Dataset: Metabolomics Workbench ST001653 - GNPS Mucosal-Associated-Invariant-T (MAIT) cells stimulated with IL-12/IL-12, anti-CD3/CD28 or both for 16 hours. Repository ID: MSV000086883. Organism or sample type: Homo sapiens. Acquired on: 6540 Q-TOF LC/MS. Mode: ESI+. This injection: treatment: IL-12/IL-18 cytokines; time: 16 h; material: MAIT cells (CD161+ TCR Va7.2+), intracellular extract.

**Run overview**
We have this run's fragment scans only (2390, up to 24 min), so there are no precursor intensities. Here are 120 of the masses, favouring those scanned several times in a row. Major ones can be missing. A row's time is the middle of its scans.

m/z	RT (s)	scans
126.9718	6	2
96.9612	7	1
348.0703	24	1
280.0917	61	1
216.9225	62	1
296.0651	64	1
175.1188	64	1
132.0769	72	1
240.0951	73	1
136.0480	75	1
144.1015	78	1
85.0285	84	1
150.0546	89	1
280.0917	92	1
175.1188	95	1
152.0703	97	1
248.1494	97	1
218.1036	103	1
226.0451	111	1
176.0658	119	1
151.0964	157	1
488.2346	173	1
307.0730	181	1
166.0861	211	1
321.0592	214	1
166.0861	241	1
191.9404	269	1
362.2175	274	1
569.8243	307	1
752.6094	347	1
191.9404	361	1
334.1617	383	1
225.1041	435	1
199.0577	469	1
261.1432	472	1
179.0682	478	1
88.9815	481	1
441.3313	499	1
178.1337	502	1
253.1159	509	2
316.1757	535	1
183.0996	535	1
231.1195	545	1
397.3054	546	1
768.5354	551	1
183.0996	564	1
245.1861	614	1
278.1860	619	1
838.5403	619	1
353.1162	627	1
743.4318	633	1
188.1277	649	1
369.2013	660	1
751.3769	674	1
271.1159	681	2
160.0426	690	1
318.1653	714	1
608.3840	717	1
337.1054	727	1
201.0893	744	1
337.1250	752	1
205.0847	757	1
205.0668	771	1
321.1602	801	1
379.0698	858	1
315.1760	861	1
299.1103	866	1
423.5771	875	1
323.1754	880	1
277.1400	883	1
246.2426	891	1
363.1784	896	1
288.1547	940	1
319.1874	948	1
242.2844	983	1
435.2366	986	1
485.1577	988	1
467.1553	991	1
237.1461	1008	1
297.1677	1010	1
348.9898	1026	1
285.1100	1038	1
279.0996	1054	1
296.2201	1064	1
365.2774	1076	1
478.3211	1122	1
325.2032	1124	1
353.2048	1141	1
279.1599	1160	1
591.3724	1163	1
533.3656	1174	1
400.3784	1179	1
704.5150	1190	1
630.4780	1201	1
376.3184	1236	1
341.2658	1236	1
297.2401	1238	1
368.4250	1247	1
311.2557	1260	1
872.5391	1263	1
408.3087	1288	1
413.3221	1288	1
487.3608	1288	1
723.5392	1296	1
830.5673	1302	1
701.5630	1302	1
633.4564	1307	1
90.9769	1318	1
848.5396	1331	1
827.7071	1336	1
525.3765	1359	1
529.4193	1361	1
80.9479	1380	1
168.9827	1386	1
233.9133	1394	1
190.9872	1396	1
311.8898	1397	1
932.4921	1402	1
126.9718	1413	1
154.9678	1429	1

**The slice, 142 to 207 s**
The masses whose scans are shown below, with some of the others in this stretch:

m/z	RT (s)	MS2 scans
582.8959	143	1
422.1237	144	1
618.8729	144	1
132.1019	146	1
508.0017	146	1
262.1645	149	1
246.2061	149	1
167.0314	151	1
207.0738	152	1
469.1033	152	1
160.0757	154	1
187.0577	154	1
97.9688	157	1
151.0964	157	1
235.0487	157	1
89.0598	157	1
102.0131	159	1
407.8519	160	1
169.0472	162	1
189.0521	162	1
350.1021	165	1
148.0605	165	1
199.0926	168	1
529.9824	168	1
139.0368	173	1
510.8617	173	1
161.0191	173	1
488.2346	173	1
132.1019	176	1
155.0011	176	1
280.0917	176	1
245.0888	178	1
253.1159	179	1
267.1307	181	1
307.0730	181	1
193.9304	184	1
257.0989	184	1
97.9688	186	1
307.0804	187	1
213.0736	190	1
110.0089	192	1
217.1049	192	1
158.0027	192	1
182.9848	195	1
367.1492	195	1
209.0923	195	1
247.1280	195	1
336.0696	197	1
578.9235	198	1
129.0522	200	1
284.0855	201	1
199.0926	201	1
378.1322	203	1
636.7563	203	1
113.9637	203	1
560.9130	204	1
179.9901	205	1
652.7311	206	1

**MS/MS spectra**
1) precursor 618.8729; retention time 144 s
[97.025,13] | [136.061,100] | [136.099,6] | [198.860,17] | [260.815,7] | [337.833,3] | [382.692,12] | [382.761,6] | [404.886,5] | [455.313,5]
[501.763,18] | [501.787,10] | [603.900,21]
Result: Likely inorganic or metal-containing ion. Estimated probability 0.65.

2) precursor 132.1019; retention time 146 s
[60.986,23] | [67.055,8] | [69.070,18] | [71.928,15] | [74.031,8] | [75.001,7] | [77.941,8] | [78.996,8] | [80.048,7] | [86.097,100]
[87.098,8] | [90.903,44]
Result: C6H14NO2+; most likely C6H13NO2 as [M+H]+. No structure assigned. Estimated probability 0.93.
Fragment ions: 86.097 = C5H12N+ (CH2O2 lost); 69.070 = C5H9+ (CH5NO2 lost); 67.055 = C5H7+
Structure candidates for C6H13NO2 [M+H]+, most likely first: Leucine, CC(C)CC(N)C(=O)O: 0.49; Isoleucine, CCC(C)C(N)C(=O)O: 0.10; Norleucine, CCCCC(N)C(=O)O: 0.07; not listed: 0.34

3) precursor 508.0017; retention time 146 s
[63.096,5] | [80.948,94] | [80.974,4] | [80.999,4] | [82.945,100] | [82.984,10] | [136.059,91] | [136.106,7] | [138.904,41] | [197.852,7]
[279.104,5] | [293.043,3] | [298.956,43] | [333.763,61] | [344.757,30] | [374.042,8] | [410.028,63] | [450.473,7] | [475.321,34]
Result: C10H17N5O13P3+; most likely C10H16N5O13P3 as [M+H]+. No structure assigned. Much of the strong signal is not assigned to this ion.

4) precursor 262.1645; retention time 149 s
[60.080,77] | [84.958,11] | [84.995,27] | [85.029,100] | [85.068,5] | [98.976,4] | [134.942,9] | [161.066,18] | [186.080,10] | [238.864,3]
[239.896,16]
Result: acylcarnitine; CAR 5:0;O; C12H23NO5; [M+H]+.
Fragment ions: 85.029 = C4H5O2+ (C8H19NO3 lost); 60.080 = C3H10N+

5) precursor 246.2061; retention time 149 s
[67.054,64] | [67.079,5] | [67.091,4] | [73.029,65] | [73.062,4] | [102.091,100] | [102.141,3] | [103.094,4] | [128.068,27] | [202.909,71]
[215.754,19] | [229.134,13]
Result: C13H28NO3+; most likely C13H27NO3 as [M+H]+. No structure assigned. Estimated probability 0.73.
Fragment ions: 102.091 = C5H12NO+ (C8H16O2 lost); 73.029 = C3H5O2+ (C10H23NO lost); 67.054 = C5H7+

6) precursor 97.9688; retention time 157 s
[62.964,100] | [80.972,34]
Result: Likely inorganic or metal-containing ion. This scan alone may not settle the call. Estimated probability 0.78.

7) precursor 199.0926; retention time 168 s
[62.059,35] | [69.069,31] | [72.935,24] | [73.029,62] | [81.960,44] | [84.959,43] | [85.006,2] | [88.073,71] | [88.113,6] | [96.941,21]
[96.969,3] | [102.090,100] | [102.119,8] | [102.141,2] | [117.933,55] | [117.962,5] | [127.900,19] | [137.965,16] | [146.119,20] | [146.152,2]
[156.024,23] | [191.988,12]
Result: By mass alone: 69.069 C5H9+.

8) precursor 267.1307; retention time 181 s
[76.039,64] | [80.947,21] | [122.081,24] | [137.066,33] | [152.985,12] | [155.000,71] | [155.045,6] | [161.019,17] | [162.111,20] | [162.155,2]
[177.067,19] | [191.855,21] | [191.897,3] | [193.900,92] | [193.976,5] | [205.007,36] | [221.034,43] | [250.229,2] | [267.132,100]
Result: By mass alone: 122.081 C4H12NO3+, 76.039 C2H6NO2+.

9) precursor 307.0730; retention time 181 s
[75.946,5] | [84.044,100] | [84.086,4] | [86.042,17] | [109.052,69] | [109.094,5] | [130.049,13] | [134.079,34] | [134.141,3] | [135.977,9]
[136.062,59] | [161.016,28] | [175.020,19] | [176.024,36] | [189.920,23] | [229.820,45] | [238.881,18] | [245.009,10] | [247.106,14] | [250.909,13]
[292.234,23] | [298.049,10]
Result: Neutral losses: C6H10O4 to 161.016. By mass alone: 130.049 C5H8NO3+, 84.044 C4H6NO+. Often a marker: 84.044 (glutamate or glutamine fragment); isomers are possible.

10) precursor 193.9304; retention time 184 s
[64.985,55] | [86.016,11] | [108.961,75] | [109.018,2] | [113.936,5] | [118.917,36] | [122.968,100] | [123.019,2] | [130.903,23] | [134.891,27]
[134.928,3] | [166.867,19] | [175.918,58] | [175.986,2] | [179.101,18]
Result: Likely inorganic or metal-containing ion. Estimated probability 0.65.

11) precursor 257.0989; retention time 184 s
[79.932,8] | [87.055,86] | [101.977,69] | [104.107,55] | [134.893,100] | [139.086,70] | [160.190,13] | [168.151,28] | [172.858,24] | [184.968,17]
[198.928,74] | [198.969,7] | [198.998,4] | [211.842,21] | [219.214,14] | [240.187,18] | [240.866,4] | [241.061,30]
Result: By mass alone: 87.055 C3H7N2O+.

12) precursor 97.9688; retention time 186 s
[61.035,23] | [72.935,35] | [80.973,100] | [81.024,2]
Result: Likely inorganic or metal-containing ion. This scan alone may not settle the call. Estimated probability 0.77.

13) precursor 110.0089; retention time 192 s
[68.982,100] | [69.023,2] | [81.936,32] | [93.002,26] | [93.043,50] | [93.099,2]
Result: Likely inorganic or metal-containing ion. This scan alone may not settle the call. Estimated probability 0.77.

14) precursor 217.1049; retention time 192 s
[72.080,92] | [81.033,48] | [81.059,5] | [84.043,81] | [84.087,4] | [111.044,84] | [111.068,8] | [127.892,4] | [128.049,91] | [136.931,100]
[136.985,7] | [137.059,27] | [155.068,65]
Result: By mass alone: 72.080 C4H10N+.

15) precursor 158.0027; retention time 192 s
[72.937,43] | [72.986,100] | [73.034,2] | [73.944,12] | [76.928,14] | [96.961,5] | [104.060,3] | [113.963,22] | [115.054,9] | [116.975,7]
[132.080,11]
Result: Likely inorganic or metal-containing ion. Estimated probability 0.80.

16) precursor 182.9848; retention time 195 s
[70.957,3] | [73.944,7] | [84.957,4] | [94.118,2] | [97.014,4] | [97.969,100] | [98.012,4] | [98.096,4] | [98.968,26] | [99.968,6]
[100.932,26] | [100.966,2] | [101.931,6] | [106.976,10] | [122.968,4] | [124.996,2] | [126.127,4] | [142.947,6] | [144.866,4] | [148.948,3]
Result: Likely inorganic or metal-containing ion. Estimated probability 0.80.

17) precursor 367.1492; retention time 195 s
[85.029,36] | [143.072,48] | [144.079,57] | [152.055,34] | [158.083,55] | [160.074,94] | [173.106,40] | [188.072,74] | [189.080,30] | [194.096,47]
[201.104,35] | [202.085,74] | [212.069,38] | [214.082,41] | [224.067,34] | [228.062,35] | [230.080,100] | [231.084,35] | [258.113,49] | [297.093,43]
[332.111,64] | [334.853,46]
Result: Ion formula probably C17H23N2O7+. Estimated probability 0.60.
Fragment ions: 332.111 = C17H18NO6+ (H2O + NH3 lost); 258.113 = C15H16NO3+ (C2H7NO4 lost); 230.080 = C10H14O6+•; 228.062 = C10H12O6+•; 224.067 = C11H12O5+•; 194.096 = C14H12N+; 173.106 = C11H13N2+ (C6H10O7 lost); 158.083 = C10H10N2+•; 152.055 = C4H10NO5+; 143.072 = C10H9N+•; 85.029 = C4H5O2+

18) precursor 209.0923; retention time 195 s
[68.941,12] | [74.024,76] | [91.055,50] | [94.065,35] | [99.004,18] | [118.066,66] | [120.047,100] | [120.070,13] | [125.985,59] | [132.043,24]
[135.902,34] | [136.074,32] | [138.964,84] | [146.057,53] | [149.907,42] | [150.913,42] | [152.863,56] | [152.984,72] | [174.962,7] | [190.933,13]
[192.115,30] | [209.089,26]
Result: The ion is C10H13N2O3+. Much of the strong signal is not assigned to this ion.

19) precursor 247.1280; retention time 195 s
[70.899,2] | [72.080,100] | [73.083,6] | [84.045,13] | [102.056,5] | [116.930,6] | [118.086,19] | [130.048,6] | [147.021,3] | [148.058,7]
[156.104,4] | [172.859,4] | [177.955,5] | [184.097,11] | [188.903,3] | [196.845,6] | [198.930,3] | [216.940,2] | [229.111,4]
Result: C10H19N2O5+; most likely C10H18N2O5 as [M+H]+. No structure assigned. This scan alone may not settle the call. Estimated probability 0.82.
Fragment ions: 184.097 = C9H14NO3+ (CH5NO2 lost); 118.086 = C5H12NO2+ (C5H7NO3 lost); 84.045 = C4H6NO+ (C6H13NO4 lost); 72.080 = C4H10N+ (C6H9NO5 lost)
Structure candidates for C10H18N2O5 [M+H]+, most likely first: gamma-glutamylvaline, CC(C)C(NC(=O)CCC(N)C(=O)O)C(=O)O: 0.21; Val-Glu, CC(C)C(N)C(=O)NC(CCC(=O)O)C(=O)O: 0.19; 4-amino-5-[[(1S)-1-carboxybutyl]amino]-5-oxopentanoic acid, CCCC(NC(=O)C(N)CCC(=O)O)C(=O)O: 0.03; not listed: 0.57

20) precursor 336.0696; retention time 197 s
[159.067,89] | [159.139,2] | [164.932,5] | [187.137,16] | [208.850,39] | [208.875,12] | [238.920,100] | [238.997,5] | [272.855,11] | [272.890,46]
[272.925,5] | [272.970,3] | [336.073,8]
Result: Likely inorganic or metal-containing ion. Estimated probability 0.65.

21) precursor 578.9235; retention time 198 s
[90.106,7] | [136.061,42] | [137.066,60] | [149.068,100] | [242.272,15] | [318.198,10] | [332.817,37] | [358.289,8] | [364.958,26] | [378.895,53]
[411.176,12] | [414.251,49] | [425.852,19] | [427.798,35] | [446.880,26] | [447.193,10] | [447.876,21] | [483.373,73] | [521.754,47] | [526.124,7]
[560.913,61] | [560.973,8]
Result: Neutral losses: H2O to 560.913, C5H8O4 to 446.880.

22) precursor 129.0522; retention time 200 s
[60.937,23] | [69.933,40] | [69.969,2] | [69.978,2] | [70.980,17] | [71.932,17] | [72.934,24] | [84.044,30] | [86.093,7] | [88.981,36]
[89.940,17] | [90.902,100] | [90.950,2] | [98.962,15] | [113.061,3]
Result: Likely inorganic or metal-containing ion. This scan alone may not settle the call. Estimated probability 0.78.

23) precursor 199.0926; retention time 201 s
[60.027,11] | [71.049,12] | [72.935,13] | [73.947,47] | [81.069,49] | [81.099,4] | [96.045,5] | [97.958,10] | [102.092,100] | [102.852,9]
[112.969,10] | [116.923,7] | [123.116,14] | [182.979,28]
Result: No annotation.

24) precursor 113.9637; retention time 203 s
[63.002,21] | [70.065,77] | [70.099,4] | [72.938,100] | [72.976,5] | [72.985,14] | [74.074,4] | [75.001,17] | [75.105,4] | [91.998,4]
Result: Likely inorganic or metal-containing ion. This scan alone may not settle the call. Estimated probability 0.78.

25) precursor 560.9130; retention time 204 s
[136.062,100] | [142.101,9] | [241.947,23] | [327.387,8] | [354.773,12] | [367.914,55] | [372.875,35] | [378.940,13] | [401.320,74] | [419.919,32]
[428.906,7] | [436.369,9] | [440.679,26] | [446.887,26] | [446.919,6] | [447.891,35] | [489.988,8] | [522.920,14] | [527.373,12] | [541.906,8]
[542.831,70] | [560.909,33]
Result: Likely inorganic or metal-containing ion. Estimated probability 0.65.

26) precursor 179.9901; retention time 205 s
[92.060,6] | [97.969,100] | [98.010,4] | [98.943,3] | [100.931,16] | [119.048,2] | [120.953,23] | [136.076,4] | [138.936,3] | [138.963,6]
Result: Likely inorganic or metal-containing ion. Estimated probability 0.80.

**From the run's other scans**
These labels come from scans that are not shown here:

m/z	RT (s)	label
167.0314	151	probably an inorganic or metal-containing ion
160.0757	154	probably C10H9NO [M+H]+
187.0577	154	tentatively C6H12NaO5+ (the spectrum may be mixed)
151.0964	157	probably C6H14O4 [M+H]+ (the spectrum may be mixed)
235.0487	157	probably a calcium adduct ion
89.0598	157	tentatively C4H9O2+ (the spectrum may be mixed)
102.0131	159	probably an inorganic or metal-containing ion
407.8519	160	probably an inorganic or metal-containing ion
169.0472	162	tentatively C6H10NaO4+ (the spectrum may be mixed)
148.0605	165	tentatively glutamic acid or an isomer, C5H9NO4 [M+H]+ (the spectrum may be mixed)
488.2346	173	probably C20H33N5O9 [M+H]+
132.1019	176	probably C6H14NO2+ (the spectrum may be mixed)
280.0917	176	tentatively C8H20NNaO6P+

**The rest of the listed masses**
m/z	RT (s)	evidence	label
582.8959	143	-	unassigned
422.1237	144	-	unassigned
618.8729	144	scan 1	probably an inorganic or metal-containing ion
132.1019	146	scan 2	probably C6H13NO2 [M+H]+
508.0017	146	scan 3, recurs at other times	probably C10H16N5O13P3 [M+H]+ (the spectrum may be mixed) (perhaps background, or a peak's tail)
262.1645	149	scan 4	CAR 5:0;O, C12H23NO5 [M+H]+
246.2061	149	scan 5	probably C13H27NO3 [M+H]+
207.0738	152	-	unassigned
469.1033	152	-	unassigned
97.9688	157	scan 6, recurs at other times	probably an inorganic or metal-containing ion (perhaps background, or a peak's tail)
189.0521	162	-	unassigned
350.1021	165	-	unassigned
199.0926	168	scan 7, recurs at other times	unassigned (perhaps background, or a peak's tail)
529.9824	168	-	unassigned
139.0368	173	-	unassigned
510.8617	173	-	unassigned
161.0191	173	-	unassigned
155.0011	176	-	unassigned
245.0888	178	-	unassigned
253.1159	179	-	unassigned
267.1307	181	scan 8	unassigned
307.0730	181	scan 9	unassigned
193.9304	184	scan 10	probably an inorganic or metal-containing ion
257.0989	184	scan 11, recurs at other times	unassigned (perhaps background, or a peak's tail)
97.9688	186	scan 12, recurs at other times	probably an inorganic or metal-containing ion (perhaps background, or a peak's tail)
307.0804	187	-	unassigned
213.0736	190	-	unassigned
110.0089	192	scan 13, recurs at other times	probably an inorganic or metal-containing ion (perhaps background, or a peak's tail)
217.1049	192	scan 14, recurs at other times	unassigned (perhaps background, or a peak's tail)
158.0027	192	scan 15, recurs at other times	probably an inorganic or metal-containing ion (perhaps background, or a peak's tail)
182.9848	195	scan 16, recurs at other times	probably an inorganic or metal-containing ion (perhaps background, or a peak's tail)
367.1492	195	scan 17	tentatively C17H23N2O7+
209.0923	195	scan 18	probably C10H13N2O3+ (the spectrum may be mixed)
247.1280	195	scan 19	probably C10H18N2O5 [M+H]+
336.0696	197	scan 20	probably an inorganic or metal-containing ion
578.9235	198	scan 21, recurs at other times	unassigned (perhaps background, or a peak's tail)
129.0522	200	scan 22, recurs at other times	probably an inorganic or metal-containing ion (perhaps background, or a peak's tail)
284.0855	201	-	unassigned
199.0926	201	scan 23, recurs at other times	unassigned (perhaps background, or a peak's tail)
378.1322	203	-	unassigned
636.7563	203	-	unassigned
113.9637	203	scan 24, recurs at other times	probably an inorganic or metal-containing ion (perhaps background, or a peak's tail)
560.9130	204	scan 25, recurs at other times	probably an inorganic or metal-containing ion (perhaps background, or a peak's tail)
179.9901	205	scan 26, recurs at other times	probably an inorganic or metal-containing ion (perhaps background, or a peak's tail)
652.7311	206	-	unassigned